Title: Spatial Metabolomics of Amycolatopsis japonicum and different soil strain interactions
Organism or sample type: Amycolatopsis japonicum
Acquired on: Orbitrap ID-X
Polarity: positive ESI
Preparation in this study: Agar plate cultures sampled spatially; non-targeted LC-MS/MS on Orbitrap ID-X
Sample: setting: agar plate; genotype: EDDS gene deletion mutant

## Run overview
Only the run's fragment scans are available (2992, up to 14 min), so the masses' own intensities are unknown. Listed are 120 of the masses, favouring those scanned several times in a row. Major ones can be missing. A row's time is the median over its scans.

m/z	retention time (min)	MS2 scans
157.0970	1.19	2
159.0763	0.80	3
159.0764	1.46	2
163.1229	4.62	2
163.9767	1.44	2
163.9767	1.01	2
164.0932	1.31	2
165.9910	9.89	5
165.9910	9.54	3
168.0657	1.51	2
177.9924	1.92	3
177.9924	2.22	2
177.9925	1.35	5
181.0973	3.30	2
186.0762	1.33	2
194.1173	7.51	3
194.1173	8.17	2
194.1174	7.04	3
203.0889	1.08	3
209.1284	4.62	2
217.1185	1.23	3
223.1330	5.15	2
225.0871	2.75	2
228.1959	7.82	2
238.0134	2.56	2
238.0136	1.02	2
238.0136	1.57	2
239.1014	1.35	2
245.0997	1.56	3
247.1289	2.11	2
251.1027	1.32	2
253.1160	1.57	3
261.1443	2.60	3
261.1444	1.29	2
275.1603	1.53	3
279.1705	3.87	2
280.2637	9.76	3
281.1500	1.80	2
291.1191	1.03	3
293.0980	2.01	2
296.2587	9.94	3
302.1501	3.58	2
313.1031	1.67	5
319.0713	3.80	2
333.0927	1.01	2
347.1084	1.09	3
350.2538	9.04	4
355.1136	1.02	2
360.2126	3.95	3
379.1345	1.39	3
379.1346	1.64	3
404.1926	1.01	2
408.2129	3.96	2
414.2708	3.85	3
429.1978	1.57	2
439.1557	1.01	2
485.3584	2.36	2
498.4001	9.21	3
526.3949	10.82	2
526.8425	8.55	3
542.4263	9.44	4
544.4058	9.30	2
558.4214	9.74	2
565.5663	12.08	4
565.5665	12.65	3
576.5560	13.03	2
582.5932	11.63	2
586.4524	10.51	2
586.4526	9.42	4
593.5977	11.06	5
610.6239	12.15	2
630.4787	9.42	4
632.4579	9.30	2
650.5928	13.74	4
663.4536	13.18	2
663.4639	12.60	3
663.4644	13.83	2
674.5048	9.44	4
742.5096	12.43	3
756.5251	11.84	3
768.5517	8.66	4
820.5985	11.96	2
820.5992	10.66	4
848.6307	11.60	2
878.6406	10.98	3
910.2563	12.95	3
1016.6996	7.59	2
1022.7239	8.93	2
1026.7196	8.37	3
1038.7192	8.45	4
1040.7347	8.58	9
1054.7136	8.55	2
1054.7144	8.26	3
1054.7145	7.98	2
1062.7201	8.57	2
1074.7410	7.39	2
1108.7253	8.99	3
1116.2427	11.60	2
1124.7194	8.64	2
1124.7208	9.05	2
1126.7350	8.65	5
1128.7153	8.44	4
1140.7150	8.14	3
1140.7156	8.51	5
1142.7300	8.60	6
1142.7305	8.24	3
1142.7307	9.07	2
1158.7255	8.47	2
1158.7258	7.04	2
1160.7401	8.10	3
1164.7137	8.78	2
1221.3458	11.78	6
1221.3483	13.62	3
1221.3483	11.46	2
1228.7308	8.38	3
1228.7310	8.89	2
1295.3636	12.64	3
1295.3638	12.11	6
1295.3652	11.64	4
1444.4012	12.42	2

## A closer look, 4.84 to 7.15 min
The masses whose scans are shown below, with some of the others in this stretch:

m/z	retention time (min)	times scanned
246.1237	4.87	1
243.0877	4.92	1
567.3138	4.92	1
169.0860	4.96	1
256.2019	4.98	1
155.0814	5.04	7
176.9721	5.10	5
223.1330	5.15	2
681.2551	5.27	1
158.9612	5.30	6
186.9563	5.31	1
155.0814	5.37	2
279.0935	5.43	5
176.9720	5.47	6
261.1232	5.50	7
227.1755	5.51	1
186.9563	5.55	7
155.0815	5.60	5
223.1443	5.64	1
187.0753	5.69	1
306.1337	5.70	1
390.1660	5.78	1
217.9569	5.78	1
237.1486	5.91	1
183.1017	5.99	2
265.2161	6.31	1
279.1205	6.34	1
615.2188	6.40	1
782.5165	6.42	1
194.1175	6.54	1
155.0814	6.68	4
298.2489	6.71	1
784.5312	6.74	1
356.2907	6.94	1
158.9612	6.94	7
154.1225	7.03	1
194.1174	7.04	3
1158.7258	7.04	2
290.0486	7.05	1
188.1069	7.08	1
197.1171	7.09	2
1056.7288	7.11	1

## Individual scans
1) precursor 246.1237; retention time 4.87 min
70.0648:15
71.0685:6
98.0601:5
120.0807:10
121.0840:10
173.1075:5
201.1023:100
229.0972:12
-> Likely formula C13H15N3O2 ([M+H]+, ion C13H16N3O2+). (p = 0.86).
Peak assignments: 70.0648 C4H8N+; 98.0601 C5H8NO+; 120.0807 C8H10N+; 173.1075 C11H13N2+ (C2H3NO2 lost); 201.1023 C12H13N2O+ (CH3NO lost); 229.0972 C13H13N2O2+ (NH3 lost)

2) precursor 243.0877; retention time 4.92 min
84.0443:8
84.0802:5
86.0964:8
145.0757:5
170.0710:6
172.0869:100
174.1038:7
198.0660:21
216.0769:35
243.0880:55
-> lumichrome, C12H10N4O2, [M+H]+, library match (level 2). SMILES Cc1cc2nc3nc(O)nc(O)c3nc2cc1C. Compound class: Organoheterocyclic compounds / Pteridines and derivatives.
Peak assignments: 145.0757 C9H9N2+ (C3H2N2O2 lost); 170.0710 C10H8N3+ (C2H3NO2 lost); 172.0869 C10H10N3+ (C2HNO2 lost); 198.0660 C11H8N3O+ (CH3NO lost); 216.0769 C11H10N3O2+ (HCN lost); 243.0880 C12H11N4O2+ (precursor)

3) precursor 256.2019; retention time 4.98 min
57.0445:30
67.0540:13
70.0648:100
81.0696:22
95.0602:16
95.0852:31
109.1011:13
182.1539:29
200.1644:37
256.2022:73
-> Ion formula probably C13H26N3O2+. (p = 0.57).
Peak assignments: 57.0445 C2H5N2+; 67.0540 C5H7+; 70.0648 C4H8N+; 81.0696 C6H9+; 95.0602 C5H7N2+; 95.0852 C7H11+; 109.1011 C8H13+; 182.1539 C11H20NO+ (C2H6N2O lost); 200.1644 C11H22NO2+ (C2H4N2 lost); 256.2022 C13H26N3O2+ (precursor)

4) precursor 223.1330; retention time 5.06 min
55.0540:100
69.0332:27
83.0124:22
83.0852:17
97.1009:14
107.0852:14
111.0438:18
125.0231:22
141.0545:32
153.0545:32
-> Ion formula C13H19O3+; adduct and structure open. (p = 1.00).
Peak assignments: 55.0540 C4H7+; 69.0332 C4H5O+; 83.0124 C4H3O2+; 83.0852 C6H11+; 97.1009 C7H13+; 107.0852 C8H11+; 111.0438 C6H7O2+; 125.0231 C6H5O3+ (C7H14 lost); 141.0545 C7H9O3+ (C6H10 lost); 153.0545 C8H9O3+ (C5H10 lost)

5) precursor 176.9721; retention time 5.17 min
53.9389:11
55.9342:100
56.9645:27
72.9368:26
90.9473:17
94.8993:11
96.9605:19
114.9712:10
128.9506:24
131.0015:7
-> Reads as inorganic or metal-containing ion. (p = 0.80)

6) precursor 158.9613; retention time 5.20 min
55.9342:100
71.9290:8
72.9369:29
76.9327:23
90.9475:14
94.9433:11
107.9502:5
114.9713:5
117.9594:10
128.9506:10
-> Reads as salt cluster ion. (p = 0.80)

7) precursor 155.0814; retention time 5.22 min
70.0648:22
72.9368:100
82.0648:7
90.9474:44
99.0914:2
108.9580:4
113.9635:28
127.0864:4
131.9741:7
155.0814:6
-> Ion formula probably C7H11N2O2+. Much of the strong signal is not assigned to this ion.

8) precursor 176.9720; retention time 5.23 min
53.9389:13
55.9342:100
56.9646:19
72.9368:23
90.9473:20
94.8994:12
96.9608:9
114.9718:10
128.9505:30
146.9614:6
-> Reads as inorganic or metal-containing ion. (p = 0.80)

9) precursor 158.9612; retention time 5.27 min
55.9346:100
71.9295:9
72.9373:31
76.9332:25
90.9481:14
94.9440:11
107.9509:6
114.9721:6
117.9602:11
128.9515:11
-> Reads as inorganic or metal-containing ion. (p = 0.80)

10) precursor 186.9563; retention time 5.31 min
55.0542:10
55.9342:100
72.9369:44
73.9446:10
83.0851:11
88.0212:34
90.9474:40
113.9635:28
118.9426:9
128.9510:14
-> Reads as inorganic or metal-containing ion. (p = 0.80)

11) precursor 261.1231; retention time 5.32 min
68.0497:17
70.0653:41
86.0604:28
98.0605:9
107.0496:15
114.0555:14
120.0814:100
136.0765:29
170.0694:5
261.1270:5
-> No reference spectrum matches. No formula scored well. Fragments with one fitting formula: 86.0604 C4H8NO+, 70.0653 C4H8N+, 68.0497 C4H6N+. Possible markers: 70.0653 (proline immonium).

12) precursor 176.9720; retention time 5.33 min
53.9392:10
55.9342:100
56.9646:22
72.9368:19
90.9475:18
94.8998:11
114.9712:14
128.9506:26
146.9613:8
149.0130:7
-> Reads as inorganic or metal-containing ion. (p = 0.80)

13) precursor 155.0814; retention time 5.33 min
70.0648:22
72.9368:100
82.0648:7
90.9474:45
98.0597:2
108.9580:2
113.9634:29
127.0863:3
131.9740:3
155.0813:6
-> Ion formula probably C7H11N2O2+. Much of the strong signal is not assigned to this ion.

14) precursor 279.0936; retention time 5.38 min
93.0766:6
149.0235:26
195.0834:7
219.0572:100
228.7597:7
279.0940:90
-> Ion formula probably C8H15N4O7+.

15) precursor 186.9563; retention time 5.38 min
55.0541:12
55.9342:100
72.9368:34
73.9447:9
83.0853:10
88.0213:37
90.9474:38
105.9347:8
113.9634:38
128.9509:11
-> Reads as inorganic or metal-containing ion. (p = 0.80)

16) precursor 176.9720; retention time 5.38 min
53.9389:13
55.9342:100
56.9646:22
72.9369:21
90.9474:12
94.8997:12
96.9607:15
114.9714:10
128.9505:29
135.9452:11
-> Reads as inorganic or metal-containing ion. (p = 0.80)

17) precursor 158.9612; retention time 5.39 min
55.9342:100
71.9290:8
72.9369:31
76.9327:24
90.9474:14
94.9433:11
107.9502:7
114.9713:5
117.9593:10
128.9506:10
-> Reads as inorganic or metal-containing ion. (p = 0.80)

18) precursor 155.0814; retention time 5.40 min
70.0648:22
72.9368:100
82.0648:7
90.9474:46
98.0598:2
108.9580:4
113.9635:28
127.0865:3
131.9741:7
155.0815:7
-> Ion formula probably C7H11N2O2+. Much of the strong signal is not assigned to this ion.

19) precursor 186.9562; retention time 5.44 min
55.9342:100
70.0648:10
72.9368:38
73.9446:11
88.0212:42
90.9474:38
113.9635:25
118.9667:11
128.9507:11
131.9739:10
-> Reads as inorganic or metal-containing ion. (p = 0.80)

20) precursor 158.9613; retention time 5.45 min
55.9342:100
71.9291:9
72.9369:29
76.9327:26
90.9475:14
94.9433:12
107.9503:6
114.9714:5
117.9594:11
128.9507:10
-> Reads as salt cluster ion. (p = 0.80)

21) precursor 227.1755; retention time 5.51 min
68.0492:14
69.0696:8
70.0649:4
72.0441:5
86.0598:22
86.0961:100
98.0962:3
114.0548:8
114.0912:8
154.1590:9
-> Ion formula C12H23N2O2+; adduct and structure open. (p = 1.00). Class: Carboxylic acids and derivatives.
Peak assignments: 68.0492 C4H6N+; 69.0696 C5H9+; 72.0441 C3H6NO+; 86.0598 C4H8NO+; 86.0961 C5H12N+; 114.0548 C5H8NO2+; 114.0912 C6H12NO+; 154.1590 C10H20N+ (C2H3NO2 lost)

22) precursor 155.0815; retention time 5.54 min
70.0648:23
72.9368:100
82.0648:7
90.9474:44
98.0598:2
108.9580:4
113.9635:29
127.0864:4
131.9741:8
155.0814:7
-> Ion formula probably C7H11N2O2+. Much of the strong signal is not assigned to this ion.

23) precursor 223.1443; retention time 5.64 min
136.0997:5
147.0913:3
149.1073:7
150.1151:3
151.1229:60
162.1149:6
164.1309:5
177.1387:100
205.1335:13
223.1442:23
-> Ion formula C12H19N2O2+; adduct and structure open. (p = 0.99).
Peak assignments: 149.1073 C9H13N2+ (C3H6O2 lost); 151.1229 C9H15N2+ (C3H4O2 lost); 177.1387 C11H17N2+ (CH2O2 lost); 205.1335 C12H17N2O+ (H2O lost); 223.1442 C12H19N2O2+ (precursor)

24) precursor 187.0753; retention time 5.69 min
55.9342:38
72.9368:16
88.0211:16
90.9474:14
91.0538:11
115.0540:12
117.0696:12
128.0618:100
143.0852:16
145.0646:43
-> Ion formula C12H11O2+; adduct and structure open. (p = 0.99).
Peak assignments: 91.0538 C7H7+ (C5H4O2 lost); 115.0540 C9H7+ (C3H4O2 lost); 117.0696 C9H9+ (C3H2O2 lost); 128.0618 C10H8+•; 143.0852 C11H11+ (CO2 lost); 145.0646 C10H9O+ (C2H2O lost)

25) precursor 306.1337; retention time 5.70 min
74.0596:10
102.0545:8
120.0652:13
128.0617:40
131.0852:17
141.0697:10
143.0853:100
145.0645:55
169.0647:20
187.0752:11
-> Likely formula C16H19NO5 ([M+H]+, ion C16H20NO5+). (p = 0.76).
Peak assignments: 74.0596 C3H8NO+; 102.0545 C4H8NO2+; 120.0652 C4H10NO3+; 128.0617 C10H8+•; 131.0852 C10H11+; 141.0697 C11H9+; 143.0853 C11H11+; 145.0645 C10H9O+; 169.0647 C12H9O+; 187.0752 C12H11O2+

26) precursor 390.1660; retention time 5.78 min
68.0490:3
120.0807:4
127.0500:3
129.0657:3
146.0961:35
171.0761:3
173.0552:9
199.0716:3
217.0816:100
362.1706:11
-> Ion formula probably C19H24N3O6+. (p = 0.63).
Peak assignments: 120.0807 C8H10N+; 146.0961 C10H12N+; 173.0552 C6H9N2O4+; 217.0816 C8H13N2O5+; 362.1706 C18H24N3O5+ (CO lost)

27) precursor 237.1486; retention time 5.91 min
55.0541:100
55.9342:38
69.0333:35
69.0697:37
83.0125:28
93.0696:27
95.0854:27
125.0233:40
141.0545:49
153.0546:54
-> Ion formula C14H21O3+; adduct and structure open. (p = 1.00).
Peak assignments: 55.0541 C4H7+; 69.0333 C4H5O+; 69.0697 C5H9+; 83.0125 C4H3O2+; 93.0696 C7H9+; 95.0854 C7H11+; 125.0233 C6H5O3+; 141.0545 C7H9O3+ (C7H12 lost); 153.0546 C8H9O3+ (C6H12 lost)

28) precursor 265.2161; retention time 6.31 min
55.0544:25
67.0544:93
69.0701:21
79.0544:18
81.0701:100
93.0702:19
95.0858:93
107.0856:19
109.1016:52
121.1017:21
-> Ion formula C17H29O2+; adduct and structure open. (p = 1.00). Class: Fatty Acyls.
Peak assignments: 55.0544 C4H7+; 67.0544 C5H7+; 69.0701 C5H9+; 79.0544 C6H7+; 81.0701 C6H9+; 93.0702 C7H9+; 95.0858 C7H11+; 107.0856 C8H11+; 109.1016 C8H13+; 121.1017 C9H13+

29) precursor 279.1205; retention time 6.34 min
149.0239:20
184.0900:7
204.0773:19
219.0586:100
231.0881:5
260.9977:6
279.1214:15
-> Ion formula probably C13H20NaO5+. Another ion of the same compound would help confirm this.

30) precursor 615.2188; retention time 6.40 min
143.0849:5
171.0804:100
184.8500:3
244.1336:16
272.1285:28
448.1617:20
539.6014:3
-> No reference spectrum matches. Candidate ion formulas, none certain: C30H35N2O12+ 0.19.

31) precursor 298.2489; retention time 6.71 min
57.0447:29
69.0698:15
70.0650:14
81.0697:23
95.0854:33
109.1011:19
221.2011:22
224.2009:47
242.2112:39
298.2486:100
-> Likely formula C16H31N3O2 ([M+H]+, ion C16H32N3O2+). (p = 0.77).
Peak assignments: 57.0447 C2H5N2+; 69.0698 C5H9+; 70.0650 C4H8N+; 81.0697 C6H9+; 95.0854 C7H11+; 109.1011 C8H13+; 221.2011 C14H25N2+ (C2H7NO2 lost); 224.2009 C14H26NO+ (C2H6N2O lost); 242.2112 C14H28NO2+ (C2H4N2 lost); 298.2486 C16H32N3O2+ (precursor)

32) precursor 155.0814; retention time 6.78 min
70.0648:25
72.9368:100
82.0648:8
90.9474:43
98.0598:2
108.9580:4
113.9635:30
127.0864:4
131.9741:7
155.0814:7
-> Ion formula probably C7H11N2O2+. Much of the strong signal is not assigned to this ion.

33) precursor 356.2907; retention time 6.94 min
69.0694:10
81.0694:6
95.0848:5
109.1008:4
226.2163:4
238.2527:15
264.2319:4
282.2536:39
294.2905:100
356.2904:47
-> Likely formula C19H37N3O3 ([M+H]+, ion C19H38N3O3+). (p = 0.85).
Peak assignments: 69.0694 C5H9+; 81.0694 C6H9+; 95.0848 C7H11+; 226.2163 C14H28NO+; 238.2527 C16H32N+; 282.2536 C16H32N3O+ (C3H6O2 lost); 294.2905 C18H36N3+ (CH2O3 lost); 356.2904 C19H38N3O3+ (precursor)

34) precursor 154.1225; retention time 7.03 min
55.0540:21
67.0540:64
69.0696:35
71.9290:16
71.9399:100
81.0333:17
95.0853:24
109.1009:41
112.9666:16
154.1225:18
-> Likely formula C9H15NO ([M+H]+, ion C9H16NO+). (p = 0.80).
Peak assignments: 55.0540 C4H7+ (C5H9NO lost); 67.0540 C5H7+ (C4H9NO lost); 69.0696 C5H9+ (C4H7NO lost); 81.0333 C5H5O+ (C4H11N lost); 95.0853 C7H11+ (C2H5NO lost); 109.1009 C8H13+ (CH3NO lost); 154.1225 C9H16NO+ (precursor)

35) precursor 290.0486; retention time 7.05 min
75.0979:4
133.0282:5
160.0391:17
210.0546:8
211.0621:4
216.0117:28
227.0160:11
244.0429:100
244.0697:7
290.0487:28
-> Likely formula C14H11NO4S ([M+H]+, ion C14H12NO4S+). (p = 0.86).
Peak assignments: 133.0282 C8H5O2+; 160.0391 C9H6NO2+; 210.0546 C13H8NO2+ (CH4O2S lost); 216.0117 C11H6NO2S+ (C3H6O2 lost); 227.0160 C13H7O2S+ (CH5NO2 lost); 244.0429 C13H10NO2S+ (CH2O2 lost); 290.0487 C14H12NO4S+ (precursor)

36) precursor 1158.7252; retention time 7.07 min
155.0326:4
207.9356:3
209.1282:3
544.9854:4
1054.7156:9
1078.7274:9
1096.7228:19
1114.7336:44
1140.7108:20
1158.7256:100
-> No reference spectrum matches. No formula scored well. Neutral losses: H2O to 1140.7108, CO2 to 1114.7336.

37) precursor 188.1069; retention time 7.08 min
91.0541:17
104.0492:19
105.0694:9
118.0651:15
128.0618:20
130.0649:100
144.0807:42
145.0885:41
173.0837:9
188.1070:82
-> Ion formula C12H14NO+; adduct and structure open. (p = 0.98).
Peak assignments: 91.0541 C7H7+ (C5H7NO lost); 104.0492 C7H6N+ (C5H8O lost); 105.0694 C8H9+ (C4H5NO lost); 118.0651 C8H8N+ (C4H6O lost); 128.0618 C10H8+•; 130.0649 C9H8N+ (C3H6O lost); 144.0807 C10H10N+ (C2H4O lost); 145.0885 C10H11N+•; 188.1070 C12H14NO+ (precursor)

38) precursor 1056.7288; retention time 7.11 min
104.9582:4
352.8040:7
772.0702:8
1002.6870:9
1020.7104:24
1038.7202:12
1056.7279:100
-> Ion formula probably C56H102N3O15+. (p = 0.55).
Ranked candidates for C56H101N3O15 [M+H]+: 0.46 Amycin B, CNC(=N)NCCCC=CCCCC(C)CC(C)C1OC(=O)C(C)C(O)C=CC(C)C(O)CC(O)C(C)C(O)CCC(C)C(O)CC2(O)OC(CC(O)CC(O)CC(O)C(C)C(O)C=CC=CC1C)CC(O)C2O; 0.54 other
Peak assignments: 1020.7104 C56H98N3O13+ (2 H2O lost); 1038.7202 C56H100N3O14+ (H2O lost); 1056.7279 C56H102N3O15+ (precursor)

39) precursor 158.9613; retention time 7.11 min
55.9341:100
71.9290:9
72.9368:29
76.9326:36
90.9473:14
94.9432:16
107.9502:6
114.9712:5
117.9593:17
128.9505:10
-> Reads as inorganic or metal-containing ion. (p = 0.80)

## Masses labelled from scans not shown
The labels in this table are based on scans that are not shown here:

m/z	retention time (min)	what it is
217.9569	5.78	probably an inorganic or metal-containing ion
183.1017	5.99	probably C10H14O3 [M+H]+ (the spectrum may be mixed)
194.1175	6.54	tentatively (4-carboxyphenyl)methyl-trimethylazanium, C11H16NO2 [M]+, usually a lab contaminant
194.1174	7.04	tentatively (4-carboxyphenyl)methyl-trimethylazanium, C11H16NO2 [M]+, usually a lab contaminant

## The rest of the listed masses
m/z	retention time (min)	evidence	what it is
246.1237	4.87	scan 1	probably C13H15N3O2 [M+H]+
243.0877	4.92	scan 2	putatively lumichrome, C12H10N4O2 [M+H]+
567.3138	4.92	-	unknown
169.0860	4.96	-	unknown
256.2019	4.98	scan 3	tentatively C13H26N3O2+
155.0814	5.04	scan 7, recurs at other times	tentatively C7H11N2O2+ (the spectrum may be mixed) (perhaps background, or a peak's tail)
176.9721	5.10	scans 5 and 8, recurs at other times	probably an inorganic or metal-containing ion (perhaps background, or a peak's tail)
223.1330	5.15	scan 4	C13H19O3+
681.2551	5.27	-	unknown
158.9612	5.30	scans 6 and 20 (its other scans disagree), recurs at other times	probably a salt cluster ion (perhaps background, or a peak's tail)
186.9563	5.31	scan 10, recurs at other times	probably an inorganic or metal-containing ion (perhaps background, or a peak's tail)
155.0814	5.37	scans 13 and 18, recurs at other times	tentatively C7H11N2O2+ (the spectrum may be mixed) (perhaps background, or a peak's tail)
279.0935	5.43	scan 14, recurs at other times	tentatively C8H15N4O7+ (perhaps background, or a peak's tail)
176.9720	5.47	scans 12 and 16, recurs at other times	probably an inorganic or metal-containing ion (perhaps background, or a peak's tail)
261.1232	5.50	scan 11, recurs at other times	unknown (perhaps background, or a peak's tail)
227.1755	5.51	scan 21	C12H23N2O2+
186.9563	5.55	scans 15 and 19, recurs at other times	probably an inorganic or metal-containing ion (perhaps background, or a peak's tail)
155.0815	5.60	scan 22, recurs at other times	tentatively C7H11N2O2+ (the spectrum may be mixed) (perhaps background, or a peak's tail)
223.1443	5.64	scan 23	C12H19N2O2+
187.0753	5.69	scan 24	C12H11O2+
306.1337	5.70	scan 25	probably C16H19NO5 [M+H]+
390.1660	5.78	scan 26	tentatively C19H24N3O6+
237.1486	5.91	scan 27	C14H21O3+
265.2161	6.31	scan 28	C17H29O2+
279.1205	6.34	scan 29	tentatively C13H20NaO5+
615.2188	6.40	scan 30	unknown
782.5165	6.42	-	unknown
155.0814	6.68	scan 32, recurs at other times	tentatively C7H11N2O2+ (the spectrum may be mixed) (perhaps background, or a peak's tail)
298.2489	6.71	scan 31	probably C16H31N3O2 [M+H]+
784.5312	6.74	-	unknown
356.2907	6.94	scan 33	probably C19H37N3O3 [M+H]+
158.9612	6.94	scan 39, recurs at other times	probably an inorganic or metal-containing ion (perhaps background, or a peak's tail)
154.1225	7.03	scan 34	probably C9H15NO [M+H]+
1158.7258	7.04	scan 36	unknown
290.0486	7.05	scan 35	probably C14H11NO4S [M+H]+
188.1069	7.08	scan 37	C12H14NO+
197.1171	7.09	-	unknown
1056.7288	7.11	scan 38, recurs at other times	tentatively C56H102N3O15+ (perhaps background, or a peak's tail)